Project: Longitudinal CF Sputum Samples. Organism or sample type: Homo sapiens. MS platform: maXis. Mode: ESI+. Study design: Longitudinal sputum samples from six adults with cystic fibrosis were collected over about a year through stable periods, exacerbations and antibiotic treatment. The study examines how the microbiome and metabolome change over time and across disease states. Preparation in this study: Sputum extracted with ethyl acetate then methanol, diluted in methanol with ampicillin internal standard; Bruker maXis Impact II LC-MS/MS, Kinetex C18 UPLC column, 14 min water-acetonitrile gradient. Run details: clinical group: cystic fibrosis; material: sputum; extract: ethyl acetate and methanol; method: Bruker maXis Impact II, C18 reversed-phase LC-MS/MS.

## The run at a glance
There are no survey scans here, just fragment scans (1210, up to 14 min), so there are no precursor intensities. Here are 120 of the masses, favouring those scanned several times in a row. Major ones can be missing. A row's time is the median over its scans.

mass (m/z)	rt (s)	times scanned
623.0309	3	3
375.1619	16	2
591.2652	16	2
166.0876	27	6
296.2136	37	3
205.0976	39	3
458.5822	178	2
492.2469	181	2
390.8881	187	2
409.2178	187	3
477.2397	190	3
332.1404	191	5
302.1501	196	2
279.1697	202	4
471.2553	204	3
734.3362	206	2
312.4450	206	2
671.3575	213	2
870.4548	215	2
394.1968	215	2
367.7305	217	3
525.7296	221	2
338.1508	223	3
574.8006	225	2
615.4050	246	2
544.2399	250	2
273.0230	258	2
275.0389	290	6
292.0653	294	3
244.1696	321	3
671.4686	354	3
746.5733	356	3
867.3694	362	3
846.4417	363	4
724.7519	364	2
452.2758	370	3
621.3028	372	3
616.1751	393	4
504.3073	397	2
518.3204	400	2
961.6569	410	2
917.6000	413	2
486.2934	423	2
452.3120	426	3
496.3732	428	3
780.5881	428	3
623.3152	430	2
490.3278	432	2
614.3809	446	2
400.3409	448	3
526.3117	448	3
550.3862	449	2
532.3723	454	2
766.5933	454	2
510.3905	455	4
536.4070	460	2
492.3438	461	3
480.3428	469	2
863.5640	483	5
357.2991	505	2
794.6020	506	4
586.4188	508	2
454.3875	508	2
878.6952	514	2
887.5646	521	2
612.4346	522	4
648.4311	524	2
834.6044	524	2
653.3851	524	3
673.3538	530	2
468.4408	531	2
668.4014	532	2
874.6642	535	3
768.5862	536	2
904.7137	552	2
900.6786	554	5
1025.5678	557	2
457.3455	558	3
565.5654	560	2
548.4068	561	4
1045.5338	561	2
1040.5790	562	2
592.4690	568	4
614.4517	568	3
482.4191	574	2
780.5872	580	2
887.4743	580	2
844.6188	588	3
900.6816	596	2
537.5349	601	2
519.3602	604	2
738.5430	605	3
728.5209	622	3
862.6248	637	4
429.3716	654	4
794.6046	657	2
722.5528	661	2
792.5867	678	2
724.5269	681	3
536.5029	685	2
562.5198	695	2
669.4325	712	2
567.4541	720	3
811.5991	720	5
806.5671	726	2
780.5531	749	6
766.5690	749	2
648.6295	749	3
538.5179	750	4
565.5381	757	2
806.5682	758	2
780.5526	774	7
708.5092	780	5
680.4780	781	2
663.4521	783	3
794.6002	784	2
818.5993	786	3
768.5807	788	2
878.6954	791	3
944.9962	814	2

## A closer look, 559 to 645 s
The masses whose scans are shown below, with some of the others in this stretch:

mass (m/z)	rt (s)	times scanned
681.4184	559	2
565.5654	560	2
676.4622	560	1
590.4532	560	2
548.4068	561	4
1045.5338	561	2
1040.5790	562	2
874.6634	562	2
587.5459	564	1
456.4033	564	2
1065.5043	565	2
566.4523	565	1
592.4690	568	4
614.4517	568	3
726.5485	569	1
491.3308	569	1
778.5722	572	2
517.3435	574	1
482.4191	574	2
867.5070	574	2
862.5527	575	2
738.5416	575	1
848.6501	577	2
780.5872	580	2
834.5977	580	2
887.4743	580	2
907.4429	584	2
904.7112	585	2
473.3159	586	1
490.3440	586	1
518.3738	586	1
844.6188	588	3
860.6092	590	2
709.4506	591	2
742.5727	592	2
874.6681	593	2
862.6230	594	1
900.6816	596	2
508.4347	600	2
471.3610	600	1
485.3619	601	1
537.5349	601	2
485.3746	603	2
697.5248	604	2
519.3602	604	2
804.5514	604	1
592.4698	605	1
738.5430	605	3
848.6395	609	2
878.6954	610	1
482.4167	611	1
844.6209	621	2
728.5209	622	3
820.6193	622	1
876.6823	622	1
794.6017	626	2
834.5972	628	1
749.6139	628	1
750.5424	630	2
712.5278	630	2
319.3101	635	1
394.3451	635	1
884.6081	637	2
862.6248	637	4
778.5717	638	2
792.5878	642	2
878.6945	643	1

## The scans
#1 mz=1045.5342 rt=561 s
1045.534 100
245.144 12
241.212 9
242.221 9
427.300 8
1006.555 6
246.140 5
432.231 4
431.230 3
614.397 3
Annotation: No formula scored well. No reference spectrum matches.

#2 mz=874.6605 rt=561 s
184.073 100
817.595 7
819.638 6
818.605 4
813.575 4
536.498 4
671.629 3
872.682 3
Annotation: Likely the lipid PC O-44:7 (C52H92NO7P, [M+H]+). This scan alone may not settle the call. (p = 0.71).
Fragment ions:
- 818.605 C48H85NO7P+ loss of C4H8

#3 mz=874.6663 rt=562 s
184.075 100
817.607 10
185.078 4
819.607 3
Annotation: Likely the lipid PC O-44:7 (C52H92NO7P, [M+H]+). This scan alone may not settle the call. (p = 0.73).
Fragment ions:
- 817.607 C49H86O7P+ loss of C3H7N

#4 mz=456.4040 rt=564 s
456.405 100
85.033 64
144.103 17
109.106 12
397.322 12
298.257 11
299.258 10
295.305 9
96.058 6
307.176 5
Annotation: Ion formula C27H54NO4+; adduct and structure open.

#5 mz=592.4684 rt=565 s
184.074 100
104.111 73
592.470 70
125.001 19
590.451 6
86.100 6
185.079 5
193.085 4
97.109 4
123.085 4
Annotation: Likely the lipid LPC O-24:1 (C32H66NO6P, [M+H]+). This scan alone may not settle the call. (p = 0.75).
Fragment ions:
- 125.001 C2H6O4P+
- 592.470 precursor

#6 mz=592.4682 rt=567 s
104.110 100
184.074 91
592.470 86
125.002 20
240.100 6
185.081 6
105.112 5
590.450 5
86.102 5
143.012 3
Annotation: Ion formula C32H67NO6P+; adduct and structure open. (p = 0.96) Likely class: Glycerophospholipids. This scan alone may not settle the call.

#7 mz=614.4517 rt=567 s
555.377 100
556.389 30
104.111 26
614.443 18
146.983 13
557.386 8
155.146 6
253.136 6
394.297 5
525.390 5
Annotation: Comes out with scan 5, and the two masses fit one molecule, C32H66NO6P, as [M+H]+ there and [M+Na]+ here. Tentatively the lipid LPC O-24:1 (C32H66NO6P, [M+Na]+). This scan alone may not settle the call. (p = 0.60).
Fragment ions:
- 146.983 C4H4O4P+
- 555.377 C29H57NaO6P+ loss of C3H9N

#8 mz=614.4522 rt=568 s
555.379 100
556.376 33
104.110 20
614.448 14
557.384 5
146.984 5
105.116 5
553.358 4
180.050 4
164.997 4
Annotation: Appears at about the same time as scan 5, and the two masses fit one molecule, C32H66NO6P, as [M+H]+ there and [M+Na]+ here. Tentatively the lipid LPC O-24:1 (C32H66NO6P, [M+Na]+). This scan alone may not settle the call. (p = 0.60).
Fragment ions:
- 146.984 C4H4O4P+
- 555.379 C29H57NaO6P+ loss of C3H9N
- 556.376 C28H56NNaO6P+ loss of C4H10
- 614.448 precursor

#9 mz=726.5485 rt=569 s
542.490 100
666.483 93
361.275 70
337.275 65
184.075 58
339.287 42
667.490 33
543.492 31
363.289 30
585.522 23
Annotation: Ion formula probably C41H77NO7P+. This scan alone may not settle the call. (p = 0.76).
Fragment ions:
- 337.275 C21H37O3+
- 339.287 C21H39O3+
- 361.275 C23H37O3+
- 363.289 C23H39O3+
- 585.522 C39H69O3+ loss of C2H8NO4P
- 666.483 C38H69NO6P+ loss of C3H8O

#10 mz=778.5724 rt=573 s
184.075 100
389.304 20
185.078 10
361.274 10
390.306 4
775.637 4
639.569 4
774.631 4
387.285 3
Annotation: C45H81NO7P+; most likely C45H80NO7P as [M+H]+. No structure assigned. (p = 0.74).
Fragment ions:
- 361.274 C23H37O3+
- 389.304 C25H41O3+

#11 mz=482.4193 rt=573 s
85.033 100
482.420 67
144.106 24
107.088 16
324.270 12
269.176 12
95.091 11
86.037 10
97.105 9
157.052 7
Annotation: No formula scored well. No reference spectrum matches.

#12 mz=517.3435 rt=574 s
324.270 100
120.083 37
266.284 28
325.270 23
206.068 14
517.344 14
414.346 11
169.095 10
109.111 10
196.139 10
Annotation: C30H49N2O3S+; most likely C30H48N2O3S as [M+H]+. No structure assigned. (p = 0.87). Likely class: Carboxylic acids and derivatives. This scan alone may not settle the call.
Structure candidates for C30H48N2O3S [M+H]+, most likely first:
- CCCCCC=CCC=CCCCCCCCCNC(CS)C(=O)NC(Cc1ccccc1)C(=O)O (in silico) (0.13)
- O=C(O)C(Cc1ccccc1)NC(=O)C1CSC2(CCCCCCCCCCCCCCCCC2)N1 (in silico) (0.04)
- other (0.83)
Fragment ions:
- 120.083 C5H14NS+
- 266.284 C18H36N+
- 517.344 precursor

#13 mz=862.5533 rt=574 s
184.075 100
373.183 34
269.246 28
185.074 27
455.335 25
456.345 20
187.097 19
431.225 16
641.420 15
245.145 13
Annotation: Ion formula probably C46H82NNaO10P+. Another ion of the same compound would help confirm this. (p = 0.82).
Fragment ions:
- 187.097 C9H15O4+
- 269.246 C17H33O2+

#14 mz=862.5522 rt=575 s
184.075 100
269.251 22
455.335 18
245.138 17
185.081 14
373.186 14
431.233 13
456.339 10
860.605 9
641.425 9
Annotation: Ion formula probably C46H82NNaO10P+. Another ion of the same compound would help confirm this. (p = 0.78)

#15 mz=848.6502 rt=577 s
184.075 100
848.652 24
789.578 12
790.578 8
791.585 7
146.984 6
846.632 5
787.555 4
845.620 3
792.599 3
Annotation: Tentatively the lipid PC O-42:6 (C50H90NO7P, [M+H]+). This scan alone may not settle the call. (p = 0.68).
Fragment ions:
- 146.984 C4H4O4P+
- 789.578 C47H82O7P+ loss of C3H9N
- 790.578 C46H81NO7P+ loss of C4H10
- 848.652 precursor

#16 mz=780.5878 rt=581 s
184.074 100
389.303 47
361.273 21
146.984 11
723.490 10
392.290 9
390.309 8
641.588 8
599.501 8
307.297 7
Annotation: Ion formula probably C45H83NO7P+. (p = 0.89). Likely class: Glycerophospholipids.
Fragment ions:
- 146.984 C4H4O4P+
- 361.273 C23H37O3+
- 389.303 C25H41O3+
- 392.290 C20H43NO4P+
- 641.588 C43H77O3+ loss of C2H6NO4P

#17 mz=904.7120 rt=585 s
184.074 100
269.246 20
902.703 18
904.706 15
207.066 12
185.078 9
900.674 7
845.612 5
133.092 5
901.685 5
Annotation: Likely the lipid PC O-46:6 (C54H98NO7P, [M+H]+). (p = 0.75).
Fragment ions:
- 207.066 C11H11O4+
- 269.246 C17H33O2+

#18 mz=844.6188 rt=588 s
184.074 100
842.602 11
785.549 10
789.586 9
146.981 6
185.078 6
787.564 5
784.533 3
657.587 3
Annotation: Ion formula probably C48H88NNaO7P+. (p = 0.52).
Fragment ions:
- 146.981 C2H5NaO4P+
- 785.549 C45H79NaO7P+ loss of C3H9N
- 787.564 C45H81NaO7P+ loss of C3H7N

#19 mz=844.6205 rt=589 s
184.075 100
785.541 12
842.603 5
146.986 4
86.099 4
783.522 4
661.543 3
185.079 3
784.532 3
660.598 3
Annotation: Ion formula probably C48H88NNaO7P+. (p = 0.52).
Fragment ions:
- 785.541 C45H79NaO7P+ loss of C3H9N

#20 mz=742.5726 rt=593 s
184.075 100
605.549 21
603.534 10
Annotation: C42H81NO7P+; most likely C42H80NO7P as [M+H]+. No structure assigned. (p = 0.94). Likely class: Glycerophospholipids.
Fragment ions:
- 603.534 C39H71O4+ loss of C3H10NO3P
- 605.549 C39H73O4+ loss of C3H8NO3P

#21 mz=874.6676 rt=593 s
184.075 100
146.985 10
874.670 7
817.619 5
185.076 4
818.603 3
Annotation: C52H93NO7P+; most likely C52H92NO7P as [M+H]+. No structure assigned. This scan alone may not settle the call. (p = 0.71).
Fragment ions:
- 146.985 C4H4O4P+
- 874.670 precursor

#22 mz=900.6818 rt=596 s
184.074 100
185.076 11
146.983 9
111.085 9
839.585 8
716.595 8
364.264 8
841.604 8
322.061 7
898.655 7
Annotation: C54H95NO7P+; most likely C54H94NO7P as [M+H]+. No structure assigned. (p = 0.75). Likely class: Glycerophospholipids.
Fragment ions:
- 322.061 C18H13NO3P+

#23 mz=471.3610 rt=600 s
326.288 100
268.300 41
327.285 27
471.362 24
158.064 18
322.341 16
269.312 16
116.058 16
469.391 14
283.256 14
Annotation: Tentative formulas, best first: C26H51N2O3S+, score 0.20. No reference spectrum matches.

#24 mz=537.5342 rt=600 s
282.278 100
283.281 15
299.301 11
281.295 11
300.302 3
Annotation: [M+H]+ of C34H68N2O2; a weak lead is N-[2-(hexadecanoylamino)ethyl]hexadecanamide, CCCCCCCCCCCCCCCC(=O)NCCNC(=O)CCCCCCCCCCCCCCC or something close to it. (p = 0.53). Likely class: Fatty Acyls. This scan alone may not settle the call.
Fragment ions:
- 281.295 C18H37N2+
- 282.278 C18H36NO+

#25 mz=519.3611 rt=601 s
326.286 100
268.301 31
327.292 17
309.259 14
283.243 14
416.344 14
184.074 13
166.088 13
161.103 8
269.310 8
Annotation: C30H51N2O3S+; most likely C30H50N2O3S as [M+H]+. No structure assigned. (p = 0.87). Likely class: Carboxylic acids and derivatives. This scan alone may not settle the call.
Structure candidates for C30H50N2O3S [M+H]+, most likely first:
- CCCCCCCCC=CCCCCCCCCNC(CS)C(=O)NC(Cc1ccccc1)C(=O)O (in silico) (0.17)
- other (0.83)
Fragment ions:
- 166.088 C9H12NO2+
- 268.301 C18H38N+
- 283.243 C21H31+

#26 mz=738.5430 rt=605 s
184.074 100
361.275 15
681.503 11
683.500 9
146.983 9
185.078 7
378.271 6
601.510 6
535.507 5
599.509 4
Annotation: Likely the lipid PC O-34:5 (C42H76NO7P, [M+H]+). (p = 0.75).
Fragment ions:
- 146.983 C4H4O4P+
- 361.275 C23H37O3+
- 535.507 C35H67O3+
- 683.500 C39H72O7P+ loss of C3H5N

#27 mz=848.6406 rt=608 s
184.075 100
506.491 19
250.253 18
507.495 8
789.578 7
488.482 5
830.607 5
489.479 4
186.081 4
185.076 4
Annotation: Tentatively the lipid PC O-42:7 (C50H88NO7P, [M+H]+). The selected precursor is its M+2 isotope peak. (p = 0.51)

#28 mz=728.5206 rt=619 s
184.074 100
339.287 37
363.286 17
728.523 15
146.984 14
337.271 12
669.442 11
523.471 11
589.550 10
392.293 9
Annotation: C40H75NO8P+; most likely C40H74NO8P as [M+H]+. No structure assigned. (p = 0.88). Likely class: Glycerophospholipids.
Fragment ions:
- 146.984 C4H4O4P+
- 339.287 C21H39O3+
- 523.471 C33H63O4+
- 728.523 precursor

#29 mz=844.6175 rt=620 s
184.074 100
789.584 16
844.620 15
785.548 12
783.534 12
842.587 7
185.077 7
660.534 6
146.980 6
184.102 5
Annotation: Ion formula probably C48H88NNaO7P+. (p = 0.87). Likely class: Glycerophospholipids. This scan alone may not settle the call.
Fragment ions:
- 785.548 C45H79NaO7P+ loss of C3H9N
- 789.584 C47H82O7P+
- 844.620 precursor

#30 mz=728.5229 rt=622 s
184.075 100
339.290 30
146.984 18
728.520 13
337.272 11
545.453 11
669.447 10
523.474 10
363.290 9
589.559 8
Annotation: C40H75NO8P+; most likely C40H74NO8P as [M+H]+. No structure assigned. (p = 0.89). Likely class: Glycerophospholipids.
Fragment ions:
- 146.984 C4H4O4P+
- 337.272 C21H37O3+
- 339.290 C21H39O3+
- 363.290 C23H39O3+
- 523.474 C33H63O4+
- 589.559 C39H73O3+ loss of CH2NO5P
- 669.447 C37H66O8P+ loss of C3H9N
- 728.520 precursor

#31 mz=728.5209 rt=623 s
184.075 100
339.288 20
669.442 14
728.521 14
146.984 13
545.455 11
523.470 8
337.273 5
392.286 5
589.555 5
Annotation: C40H75NO8P+; most likely C40H74NO8P as [M+H]+. No structure assigned. (p = 0.90). Likely class: Glycerophospholipids.
Fragment ions:
- 146.984 C4H4O4P+
- 337.273 C21H37O3+
- 339.288 C21H39O3+
- 523.470 C33H63O4+
- 545.455 C35H61O4+ loss of C5H14NO4P
- 589.555 C39H73O3+ loss of CH2NO5P
- 728.521 precursor

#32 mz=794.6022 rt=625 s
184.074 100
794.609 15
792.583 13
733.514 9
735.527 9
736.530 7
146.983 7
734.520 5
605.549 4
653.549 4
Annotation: Ion formula probably C46H85NO7P+. (p = 0.63). Likely class: Glycerophospholipids.
Fragment ions:
- 146.983 C4H4O4P+
- 736.530 C42H75NO7P+ loss of C4H10
- 794.609 precursor

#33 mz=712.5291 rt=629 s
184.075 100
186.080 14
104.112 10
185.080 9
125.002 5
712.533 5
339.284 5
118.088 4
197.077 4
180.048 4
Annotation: Ion formula probably C40H75NO7P+. (p = 0.77) Likely class: Glycerophospholipids.

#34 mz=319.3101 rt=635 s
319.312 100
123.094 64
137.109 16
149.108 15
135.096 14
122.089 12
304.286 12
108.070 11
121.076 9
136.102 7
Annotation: Small ions: 137.109 C8H13N2+. No formula scored well. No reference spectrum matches.

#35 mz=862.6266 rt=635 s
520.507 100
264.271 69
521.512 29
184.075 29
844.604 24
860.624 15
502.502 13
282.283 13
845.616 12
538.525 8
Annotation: Tentatively the lipid Hex2Cer 34:1;O2 (C46H87NO13, [M+H]+). (p = 0.57).
Fragment ions:
- 264.271 C18H34N+
- 502.502 C34H64NO+
- 520.507 C34H66NO2+

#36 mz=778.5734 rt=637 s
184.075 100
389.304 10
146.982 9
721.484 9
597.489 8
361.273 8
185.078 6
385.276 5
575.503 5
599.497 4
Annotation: C45H81NO7P+; most likely C45H80NO7P as [M+H]+. No structure assigned. (p = 0.72).
Fragment ions:
- 361.273 C23H37O3+
- 385.276 C25H37O3+
- 389.304 C25H41O3+
- 575.503 C37H67O4+

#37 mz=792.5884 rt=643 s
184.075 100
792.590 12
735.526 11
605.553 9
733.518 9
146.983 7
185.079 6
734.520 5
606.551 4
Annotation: Tentatively the lipid PC O-38:6 (C46H82NO7P, [M+H]+). This scan alone may not settle the call. (p = 0.52).
Fragment ions:
- 605.553 C39H73O4+ loss of C7H10NO3P
- 733.518 C43H74O7P+ loss of C3H9N
- 792.590 precursor

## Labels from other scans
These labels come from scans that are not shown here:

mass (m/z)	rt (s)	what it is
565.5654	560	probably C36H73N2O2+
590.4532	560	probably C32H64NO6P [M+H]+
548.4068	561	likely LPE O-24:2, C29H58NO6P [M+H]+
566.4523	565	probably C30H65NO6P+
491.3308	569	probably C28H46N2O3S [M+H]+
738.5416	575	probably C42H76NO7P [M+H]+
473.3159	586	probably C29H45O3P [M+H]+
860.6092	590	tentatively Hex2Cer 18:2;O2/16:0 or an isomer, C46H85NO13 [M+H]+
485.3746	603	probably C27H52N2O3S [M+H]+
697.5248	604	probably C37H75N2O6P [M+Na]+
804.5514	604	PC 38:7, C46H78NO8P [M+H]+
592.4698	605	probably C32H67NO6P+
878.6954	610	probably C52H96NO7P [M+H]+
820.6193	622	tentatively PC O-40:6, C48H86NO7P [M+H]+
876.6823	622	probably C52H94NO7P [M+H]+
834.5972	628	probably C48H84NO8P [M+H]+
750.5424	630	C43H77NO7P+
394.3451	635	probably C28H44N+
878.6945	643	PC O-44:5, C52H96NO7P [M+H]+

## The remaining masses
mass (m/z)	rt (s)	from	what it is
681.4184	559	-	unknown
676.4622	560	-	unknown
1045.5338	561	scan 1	unknown
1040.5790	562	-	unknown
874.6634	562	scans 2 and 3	likely PC O-44:7, C52H92NO7P [M+H]+
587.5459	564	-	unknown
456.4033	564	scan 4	probably C27H54NO4+
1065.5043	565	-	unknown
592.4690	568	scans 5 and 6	likely LPC O-24:1, C32H66NO6P [M+H]+
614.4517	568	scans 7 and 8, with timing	probably [M+Na]+ of the molecule that gives 592.4690 (likely LPC O-24:1)
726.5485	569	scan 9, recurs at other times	tentatively C41H77NO7P+ (perhaps background, or a peak's tail)
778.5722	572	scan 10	probably C45H80NO7P [M+H]+
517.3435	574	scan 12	probably C30H48N2O3S [M+H]+
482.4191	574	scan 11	unknown
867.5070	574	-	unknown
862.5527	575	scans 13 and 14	tentatively C46H82NNaO10P+
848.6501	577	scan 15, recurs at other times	tentatively PC O-42:6, C50H90NO7P [M+H]+ (perhaps background, or a peak's tail)
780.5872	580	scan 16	tentatively C45H83NO7P+
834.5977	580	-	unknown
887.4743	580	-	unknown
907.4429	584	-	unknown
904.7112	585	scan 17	likely PC O-46:6, C54H98NO7P [M+H]+
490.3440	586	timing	probably [M+NH4]+ of the molecule that gives 473.3159 (C29H45O3P)
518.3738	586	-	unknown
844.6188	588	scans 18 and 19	tentatively C48H88NNaO7P+
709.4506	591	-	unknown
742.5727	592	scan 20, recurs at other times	probably C42H80NO7P [M+H]+ (perhaps background, or a peak's tail)
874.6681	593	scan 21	probably C52H92NO7P [M+H]+
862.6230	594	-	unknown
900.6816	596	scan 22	probably C54H94NO7P [M+H]+
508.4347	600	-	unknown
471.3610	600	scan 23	unknown
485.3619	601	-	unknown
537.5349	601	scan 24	tentatively N-[2-(hexadecanoylamino)ethyl]hexadecanamide or an isomer, C34H68N2O2 [M+H]+, usually a lab contaminant
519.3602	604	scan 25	probably C30H50N2O3S [M+H]+
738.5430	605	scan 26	likely PC O-34:5, C42H76NO7P [M+H]+
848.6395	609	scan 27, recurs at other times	perhaps an isotope peak of C50H89NO7P+ (perhaps background, or a peak's tail)
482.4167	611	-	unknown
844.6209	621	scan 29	tentatively C48H88NNaO7P+
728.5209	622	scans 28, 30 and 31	probably C40H74NO8P [M+H]+
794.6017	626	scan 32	tentatively C46H85NO7P+
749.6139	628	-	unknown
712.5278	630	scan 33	tentatively C40H75NO7P+
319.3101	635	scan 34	unknown
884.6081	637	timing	probably [M+Na]+ of the molecule that gives 862.6248 (tentatively Hex2Cer 34:1;O2)
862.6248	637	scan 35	tentatively Hex2Cer 34:1;O2, C46H87NO13 [M+H]+
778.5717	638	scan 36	probably C45H80NO7P [M+H]+
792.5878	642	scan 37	tentatively PC O-38:6, C46H82NO7P [M+H]+

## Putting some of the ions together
- At 568 s, 2 masses probably come from one molecule, likely LPC O-24:1 (C32H66NO6P): 592.4690 [M+H]+ and 614.4517 [M+Na]+.
- At 586 s, 2 masses probably come from one molecule, C29H45O3P: 473.3159 [M+H]+ and 490.3440 [M+NH4]+.
- At 637 s, 2 masses probably come from one molecule, tentatively Hex2Cer 34:1;O2 (C46H87NO13): 862.6248 [M+H]+ and 884.6081 [M+Na]+.